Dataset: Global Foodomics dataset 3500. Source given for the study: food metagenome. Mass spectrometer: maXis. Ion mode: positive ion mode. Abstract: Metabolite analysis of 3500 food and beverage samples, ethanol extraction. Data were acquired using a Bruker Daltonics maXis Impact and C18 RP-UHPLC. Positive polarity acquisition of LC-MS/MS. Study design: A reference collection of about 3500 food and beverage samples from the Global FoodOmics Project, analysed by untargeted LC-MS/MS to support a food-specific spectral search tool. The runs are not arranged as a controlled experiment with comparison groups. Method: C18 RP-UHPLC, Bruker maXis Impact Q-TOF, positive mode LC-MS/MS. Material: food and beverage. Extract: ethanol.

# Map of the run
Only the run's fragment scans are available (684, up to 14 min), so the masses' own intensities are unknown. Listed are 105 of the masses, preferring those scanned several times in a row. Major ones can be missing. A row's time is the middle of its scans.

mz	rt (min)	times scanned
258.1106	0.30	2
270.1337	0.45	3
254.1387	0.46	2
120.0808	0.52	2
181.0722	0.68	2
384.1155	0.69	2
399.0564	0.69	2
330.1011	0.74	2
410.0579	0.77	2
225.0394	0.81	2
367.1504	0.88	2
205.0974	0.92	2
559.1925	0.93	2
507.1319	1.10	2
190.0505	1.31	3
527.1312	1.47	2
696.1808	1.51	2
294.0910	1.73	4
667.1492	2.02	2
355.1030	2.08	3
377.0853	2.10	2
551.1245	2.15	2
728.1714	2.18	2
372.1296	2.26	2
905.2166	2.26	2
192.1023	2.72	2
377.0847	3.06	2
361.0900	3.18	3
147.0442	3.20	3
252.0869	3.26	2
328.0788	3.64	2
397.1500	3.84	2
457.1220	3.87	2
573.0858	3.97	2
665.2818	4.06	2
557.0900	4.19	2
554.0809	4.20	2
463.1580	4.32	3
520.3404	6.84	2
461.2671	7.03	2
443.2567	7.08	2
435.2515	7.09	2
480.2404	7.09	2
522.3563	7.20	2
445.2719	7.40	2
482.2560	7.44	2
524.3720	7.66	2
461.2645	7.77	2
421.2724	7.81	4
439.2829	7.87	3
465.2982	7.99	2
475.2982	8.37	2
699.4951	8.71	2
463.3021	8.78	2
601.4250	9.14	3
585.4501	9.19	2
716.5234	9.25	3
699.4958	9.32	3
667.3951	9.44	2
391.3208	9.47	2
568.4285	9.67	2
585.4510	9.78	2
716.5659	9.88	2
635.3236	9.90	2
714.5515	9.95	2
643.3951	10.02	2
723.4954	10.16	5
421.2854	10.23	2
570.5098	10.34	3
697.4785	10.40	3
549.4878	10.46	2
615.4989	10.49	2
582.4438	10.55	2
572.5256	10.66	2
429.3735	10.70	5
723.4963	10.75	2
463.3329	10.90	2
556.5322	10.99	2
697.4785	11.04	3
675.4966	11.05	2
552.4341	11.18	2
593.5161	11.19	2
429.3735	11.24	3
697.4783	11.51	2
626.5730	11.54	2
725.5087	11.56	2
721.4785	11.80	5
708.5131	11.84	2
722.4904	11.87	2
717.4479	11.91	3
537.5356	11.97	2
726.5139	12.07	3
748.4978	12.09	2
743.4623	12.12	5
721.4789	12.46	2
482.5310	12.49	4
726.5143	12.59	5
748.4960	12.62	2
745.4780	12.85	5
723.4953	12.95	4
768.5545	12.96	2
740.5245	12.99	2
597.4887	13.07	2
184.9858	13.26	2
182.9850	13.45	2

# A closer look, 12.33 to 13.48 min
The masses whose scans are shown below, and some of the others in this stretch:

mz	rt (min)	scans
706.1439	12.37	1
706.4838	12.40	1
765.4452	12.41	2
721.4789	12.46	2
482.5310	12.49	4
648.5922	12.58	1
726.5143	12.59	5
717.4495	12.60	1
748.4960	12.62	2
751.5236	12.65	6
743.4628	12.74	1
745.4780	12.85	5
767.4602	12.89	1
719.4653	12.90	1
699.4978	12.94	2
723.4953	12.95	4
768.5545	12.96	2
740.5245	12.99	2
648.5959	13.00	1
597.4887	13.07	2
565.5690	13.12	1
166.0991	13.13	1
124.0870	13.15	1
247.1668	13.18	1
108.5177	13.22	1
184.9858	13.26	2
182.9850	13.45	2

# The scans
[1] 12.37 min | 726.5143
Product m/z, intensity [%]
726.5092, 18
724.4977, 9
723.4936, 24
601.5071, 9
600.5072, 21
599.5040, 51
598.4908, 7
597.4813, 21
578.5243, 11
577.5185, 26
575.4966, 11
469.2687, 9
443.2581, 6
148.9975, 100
Ion formula probably C39H75NaO8P+. The selected precursor is its M+1 isotope peak. Confidence 0.57.

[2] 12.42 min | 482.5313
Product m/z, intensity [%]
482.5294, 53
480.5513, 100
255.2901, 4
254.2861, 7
Reads as inorganic or metal-containing ion. Confidence 0.80.

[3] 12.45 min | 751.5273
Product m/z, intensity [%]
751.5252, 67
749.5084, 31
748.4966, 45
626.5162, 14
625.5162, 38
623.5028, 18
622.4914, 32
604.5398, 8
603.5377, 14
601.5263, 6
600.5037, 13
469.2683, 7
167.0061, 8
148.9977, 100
Likely formula C41H77O8P ([M+Na]+, ion C41H77NaO8P+). Confidence 0.97. Class: Glycerophospholipids.
Peaks:
- 751.5252 = precursor
- 603.5377 = C39H71O4+ (C2H6NaO4P lost)
- 469.2683 = C23H43NaO6P+
- 148.9977 = C2H7NaO4P+

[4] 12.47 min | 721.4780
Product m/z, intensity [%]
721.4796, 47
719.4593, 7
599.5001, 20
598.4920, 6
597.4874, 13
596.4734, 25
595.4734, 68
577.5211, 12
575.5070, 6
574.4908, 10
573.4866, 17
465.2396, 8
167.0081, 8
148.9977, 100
Likely formula C39H71O8P ([M+Na]+, ion C39H71NaO8P+). Confidence 0.97. Class: Glycerophospholipids.
Peaks:
- 721.4796 = precursor
- 599.5001 = C37H68NaO4+ (C2H3O4P lost)
- 597.4874 = C37H66NaO4+ (C2H5O4P lost)
- 577.5211 = C37H69O4+ (C2H2NaO4P lost)
- 465.2396 = C23H39NaO6P+
- 167.0081 = C2H9NaO5P+
- 148.9977 = C2H7NaO4P+

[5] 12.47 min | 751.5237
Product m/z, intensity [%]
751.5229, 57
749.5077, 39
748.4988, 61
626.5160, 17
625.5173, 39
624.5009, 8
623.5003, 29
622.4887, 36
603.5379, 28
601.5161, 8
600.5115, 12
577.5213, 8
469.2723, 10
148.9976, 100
Likely formula C41H77O8P ([M+Na]+, ion C41H77NaO8P+). Confidence 0.97. Class: Glycerophospholipids.
Peaks:
- 751.5229 = precursor
- 603.5379 = C39H71O4+ (C2H6NaO4P lost)
- 601.5161 = C37H70NaO4+ (C4H7O4P lost)
- 577.5213 = C37H69O4+ (C4H8NaO4P lost)
- 469.2723 = C25H42O6P+
- 148.9976 = C2H7NaO4P+

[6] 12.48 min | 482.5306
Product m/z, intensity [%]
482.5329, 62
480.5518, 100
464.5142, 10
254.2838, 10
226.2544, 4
Reads as inorganic or metal-containing ion. Confidence 0.80.

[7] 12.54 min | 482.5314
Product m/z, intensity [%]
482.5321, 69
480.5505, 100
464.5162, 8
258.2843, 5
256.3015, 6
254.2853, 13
Reads as inorganic or metal-containing ion. Confidence 0.80.

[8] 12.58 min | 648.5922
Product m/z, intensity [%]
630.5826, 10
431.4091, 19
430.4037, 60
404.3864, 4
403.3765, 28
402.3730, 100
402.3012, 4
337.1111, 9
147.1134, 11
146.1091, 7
Formula only (level 4): C41H77NO4, [M+H]+.
Peaks:
- 630.5826 = C41H76NO3+ (H2O lost)
- 430.4037 = C29H52NO+
- 402.3730 = C27H48NO+

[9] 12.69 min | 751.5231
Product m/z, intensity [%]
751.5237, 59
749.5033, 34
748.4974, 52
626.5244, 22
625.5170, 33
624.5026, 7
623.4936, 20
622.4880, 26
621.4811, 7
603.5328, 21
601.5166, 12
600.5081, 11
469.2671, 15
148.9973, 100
Likely formula C41H77O8P ([M+Na]+, ion C41H77NaO8P+). Confidence 0.97. Class: Glycerophospholipids.
Peaks:
- 751.5237 = precursor
- 626.5244 = C39H71NaO4+•
- 603.5328 = C37H72NaO4+ (C4H5O4P lost)
- 601.5166 = C37H70NaO4+ (C4H7O4P lost)
- 148.9973 = C2H7NaO4P+

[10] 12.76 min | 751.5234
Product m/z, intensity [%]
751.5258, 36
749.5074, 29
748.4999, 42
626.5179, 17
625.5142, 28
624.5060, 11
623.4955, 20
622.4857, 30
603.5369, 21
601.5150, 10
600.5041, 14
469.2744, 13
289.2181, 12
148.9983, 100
Likely formula C41H77O8P ([M+Na]+, ion C41H77NaO8P+). Confidence 0.94. Class: Glycerophospholipids.
Peaks:
- 751.5258 = precursor
- 603.5369 = C39H71O4+ (C2H6NaO4P lost)
- 148.9983 = C2H7NaO4P+

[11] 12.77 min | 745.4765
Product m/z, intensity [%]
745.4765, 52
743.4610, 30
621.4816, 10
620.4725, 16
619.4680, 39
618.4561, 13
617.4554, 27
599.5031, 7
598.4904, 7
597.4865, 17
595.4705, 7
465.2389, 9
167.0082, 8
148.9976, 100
Likely formula C41H71O8P ([M+Na]+, ion C41H71NaO8P+). Confidence 0.93. Class: Glycerophospholipids.
Peaks:
- 745.4765 = precursor
- 167.0082 = C2H9NaO5P+
- 148.9976 = C2H7NaO4P+

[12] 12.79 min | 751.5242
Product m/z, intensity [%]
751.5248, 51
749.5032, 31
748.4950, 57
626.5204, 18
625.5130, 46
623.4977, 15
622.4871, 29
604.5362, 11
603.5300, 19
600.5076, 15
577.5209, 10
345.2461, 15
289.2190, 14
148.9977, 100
Likely formula C41H77O8P ([M+Na]+, ion C41H77NaO8P+).

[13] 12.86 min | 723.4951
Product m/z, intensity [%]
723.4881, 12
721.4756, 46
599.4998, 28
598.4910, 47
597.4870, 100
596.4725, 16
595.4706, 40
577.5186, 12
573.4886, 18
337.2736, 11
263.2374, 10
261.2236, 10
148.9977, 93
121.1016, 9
Ion formula probably C41H72O8P+. This ion alone may not settle the call.

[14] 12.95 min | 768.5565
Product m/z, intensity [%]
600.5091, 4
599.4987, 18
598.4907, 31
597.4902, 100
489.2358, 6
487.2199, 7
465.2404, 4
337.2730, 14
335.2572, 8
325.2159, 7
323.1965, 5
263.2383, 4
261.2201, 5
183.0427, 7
Ion formula probably C43H79NO8P+. Confidence 0.86.
Peaks:
- 597.4902 = C39H65O4+
- 337.2730 = C21H37O3+
- 335.2572 = C21H35O3+
- 325.2159 = C22H29O2+
- 263.2383 = C18H31O+
- 183.0427 = C5H12O5P+

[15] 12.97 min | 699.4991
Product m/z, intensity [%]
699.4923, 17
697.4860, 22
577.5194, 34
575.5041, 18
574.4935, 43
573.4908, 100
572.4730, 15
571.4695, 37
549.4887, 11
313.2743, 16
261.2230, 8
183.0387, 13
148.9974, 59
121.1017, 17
Ion formula probably C39H72O8P+. This ion alone may not settle the call. Confidence 0.66.
Peaks:
- 577.5194 = C37H69O4+ (C2H3O4P lost)
- 575.5041 = C37H67O4+ (C2H5O4P lost)
- 573.4908 = C37H65O4+ (C2H7O4P lost)
- 549.4887 = C35H65O4+ (C4H7O4P lost)
- 313.2743 = C19H37O3+
- 121.1017 = C9H13+

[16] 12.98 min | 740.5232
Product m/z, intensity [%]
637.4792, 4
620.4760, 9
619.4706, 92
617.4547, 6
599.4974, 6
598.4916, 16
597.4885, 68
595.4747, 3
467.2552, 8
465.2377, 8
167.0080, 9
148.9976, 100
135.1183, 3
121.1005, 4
Ion formula probably C41H75NO8P+. Confidence 0.88. Class: Glycerophospholipids.
Peaks:
- 619.4706 = C34H68O7P+ (C7H7NO lost)
- 617.4547 = C34H66O7P+ (C7H9NO lost)
- 467.2552 = C25H40O6P+

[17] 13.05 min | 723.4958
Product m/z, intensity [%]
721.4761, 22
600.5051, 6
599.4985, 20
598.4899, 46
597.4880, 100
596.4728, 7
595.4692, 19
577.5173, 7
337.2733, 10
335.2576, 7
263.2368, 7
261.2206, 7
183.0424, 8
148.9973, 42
Tentatively 1-palmitoyl-2-linoleoyl-glycero-3-phosphoethanol, CCCCCC=CCC=CCCCCCCCC(=O)OC(COC(=O)CCCCCCCCCCCCCCC)COP(=O)(O)OCC or a related isomer (C39H73O8P, [M+Na]+). This scan alone may not settle the call. Confidence 0.67.
Ranked candidates for C39H73O8P [M+Na]+:
- 1-palmitoyl-2-linoleoyl-glycero-3-phosphoethanol, CCCCCC=CCC=CCCCCCCCC(=O)OC(COC(=O)CCCCCCCCCCCCCCC)COP(=O)(O)OCC 0.15
- CCCCCC=CCC=CCCCCCCCC(=O)OC(COC(=O)C(C)CCCCCCCCCCCCC)COP(=O)(O)OCC 0.06
- CCCC=CCC=CCCCCCCCC(=O)OC(COC(=O)CCCCCCCCCCCCCCCCC)COP(=O)(O)OCC 0.05
- CCCCC=CCC=CCCCCCCCC(=O)OC(COC(=O)CCCCCCCCCCCCCCCC)COP(=O)(O)OCC 0.04
- none of these 0.70
Peaks:
- 577.5173 = C35H70NaO4+ (C4H3O4P lost)
- 337.2733 = C21H37O3+
- 335.2576 = C21H35O3+
- 263.2368 = C18H31O+
- 261.2206 = C18H29O+
- 148.9973 = C2H7NaO4P+

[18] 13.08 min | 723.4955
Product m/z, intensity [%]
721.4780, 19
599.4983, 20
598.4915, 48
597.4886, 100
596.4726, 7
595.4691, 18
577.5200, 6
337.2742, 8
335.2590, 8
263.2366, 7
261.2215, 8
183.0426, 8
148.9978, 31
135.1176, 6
Tentatively 1-palmitoyl-2-linoleoyl-glycero-3-phosphoethanol, CCCCCC=CCC=CCCCCCCCC(=O)OC(COC(=O)CCCCCCCCCCCCCCC)COP(=O)(O)OCC or a related isomer (C39H73O8P, [M+Na]+). This scan alone may not settle the call. Confidence 0.66.
Ranked candidates for C39H73O8P [M+Na]+:
- 1-palmitoyl-2-linoleoyl-glycero-3-phosphoethanol, CCCCCC=CCC=CCCCCCCCC(=O)OC(COC(=O)CCCCCCCCCCCCCCC)COP(=O)(O)OCC 0.15
- CCCCCC=CCC=CCCCCCCCC(=O)OC(COC(=O)C(C)CCCCCCCCCCCCC)COP(=O)(O)OCC 0.06
- CCCC=CCC=CCCCCCCCC(=O)OC(COC(=O)CCCCCCCCCCCCCCCCC)COP(=O)(O)OCC 0.05
- CCCCC=CCC=CCCCCCCCC(=O)OC(COC(=O)CCCCCCCCCCCCCCCC)COP(=O)(O)OCC 0.04
- none of these 0.70
Peaks:
- 577.5200 = C37H69O4+ (C2H4NaO4P lost)
- 337.2742 = C21H37O3+
- 335.2590 = C21H35O3+
- 263.2366 = C18H31O+
- 261.2215 = C18H29O+
- 148.9978 = C2H7NaO4P+
- 135.1176 = C10H15+

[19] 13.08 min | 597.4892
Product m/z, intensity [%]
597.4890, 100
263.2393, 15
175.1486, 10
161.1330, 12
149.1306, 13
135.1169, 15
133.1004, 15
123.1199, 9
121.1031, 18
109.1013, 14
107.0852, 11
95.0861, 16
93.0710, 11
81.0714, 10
Low-mass fragments fit 161.1330 C12H17+, 135.1169 C10H15+, 109.1013 C8H13+, 107.0852 C8H11+, 95.0861 C7H11+. Formula: undetermined. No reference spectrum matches.

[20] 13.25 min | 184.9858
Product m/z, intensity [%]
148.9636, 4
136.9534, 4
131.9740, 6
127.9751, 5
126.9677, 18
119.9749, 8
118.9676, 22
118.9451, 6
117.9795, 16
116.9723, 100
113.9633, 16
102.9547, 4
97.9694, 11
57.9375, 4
Reads as inorganic or metal-containing ion. Confidence 0.80.

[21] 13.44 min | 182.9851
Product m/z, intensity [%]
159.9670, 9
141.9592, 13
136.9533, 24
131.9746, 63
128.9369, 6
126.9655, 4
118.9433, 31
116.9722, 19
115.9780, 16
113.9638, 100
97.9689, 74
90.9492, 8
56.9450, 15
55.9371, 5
Reads as inorganic or metal-containing ion. Confidence 0.80.

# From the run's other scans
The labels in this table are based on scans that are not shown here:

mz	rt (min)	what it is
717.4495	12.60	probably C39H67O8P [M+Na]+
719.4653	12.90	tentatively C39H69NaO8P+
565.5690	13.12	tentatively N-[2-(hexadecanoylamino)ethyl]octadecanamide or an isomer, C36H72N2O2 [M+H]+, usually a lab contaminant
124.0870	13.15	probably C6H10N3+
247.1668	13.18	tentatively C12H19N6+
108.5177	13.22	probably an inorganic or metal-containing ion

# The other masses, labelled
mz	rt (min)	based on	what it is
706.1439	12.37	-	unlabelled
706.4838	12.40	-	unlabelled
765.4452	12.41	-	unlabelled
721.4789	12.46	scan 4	probably C39H71O8P [M+Na]+
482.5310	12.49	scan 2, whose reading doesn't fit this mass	unlabelled
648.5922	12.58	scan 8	probably C41H77NO4 [M+H]+
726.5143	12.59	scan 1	perhaps an isotope peak of C39H75NaO8P+
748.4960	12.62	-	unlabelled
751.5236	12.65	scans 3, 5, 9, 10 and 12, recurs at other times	probably C41H77O8P [M+Na]+ (perhaps background, or a peak's tail)
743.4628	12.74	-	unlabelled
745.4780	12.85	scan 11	probably C41H71O8P [M+Na]+
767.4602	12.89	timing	probably [M+2Na-H]+ of the molecule that gives 745.4780 (C41H71O8P)
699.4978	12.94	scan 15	tentatively C39H72O8P+
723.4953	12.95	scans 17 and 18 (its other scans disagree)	tentatively 1-palmitoyl-2-linoleoyl-glycero-3-phosphoethanol or an isomer, C39H73O8P [M+Na]+
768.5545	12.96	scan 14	tentatively C43H79NO8P+
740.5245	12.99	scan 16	tentatively C41H75NO8P+
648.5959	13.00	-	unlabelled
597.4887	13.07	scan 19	unlabelled
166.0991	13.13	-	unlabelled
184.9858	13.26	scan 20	probably an inorganic or metal-containing ion
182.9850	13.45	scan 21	probably an inorganic or metal-containing ion

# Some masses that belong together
- At 12.85 min, 2 masses probably come from one molecule, C41H71O8P: 745.4780 [M+Na]+ and 767.4602 [M+2Na-H]+.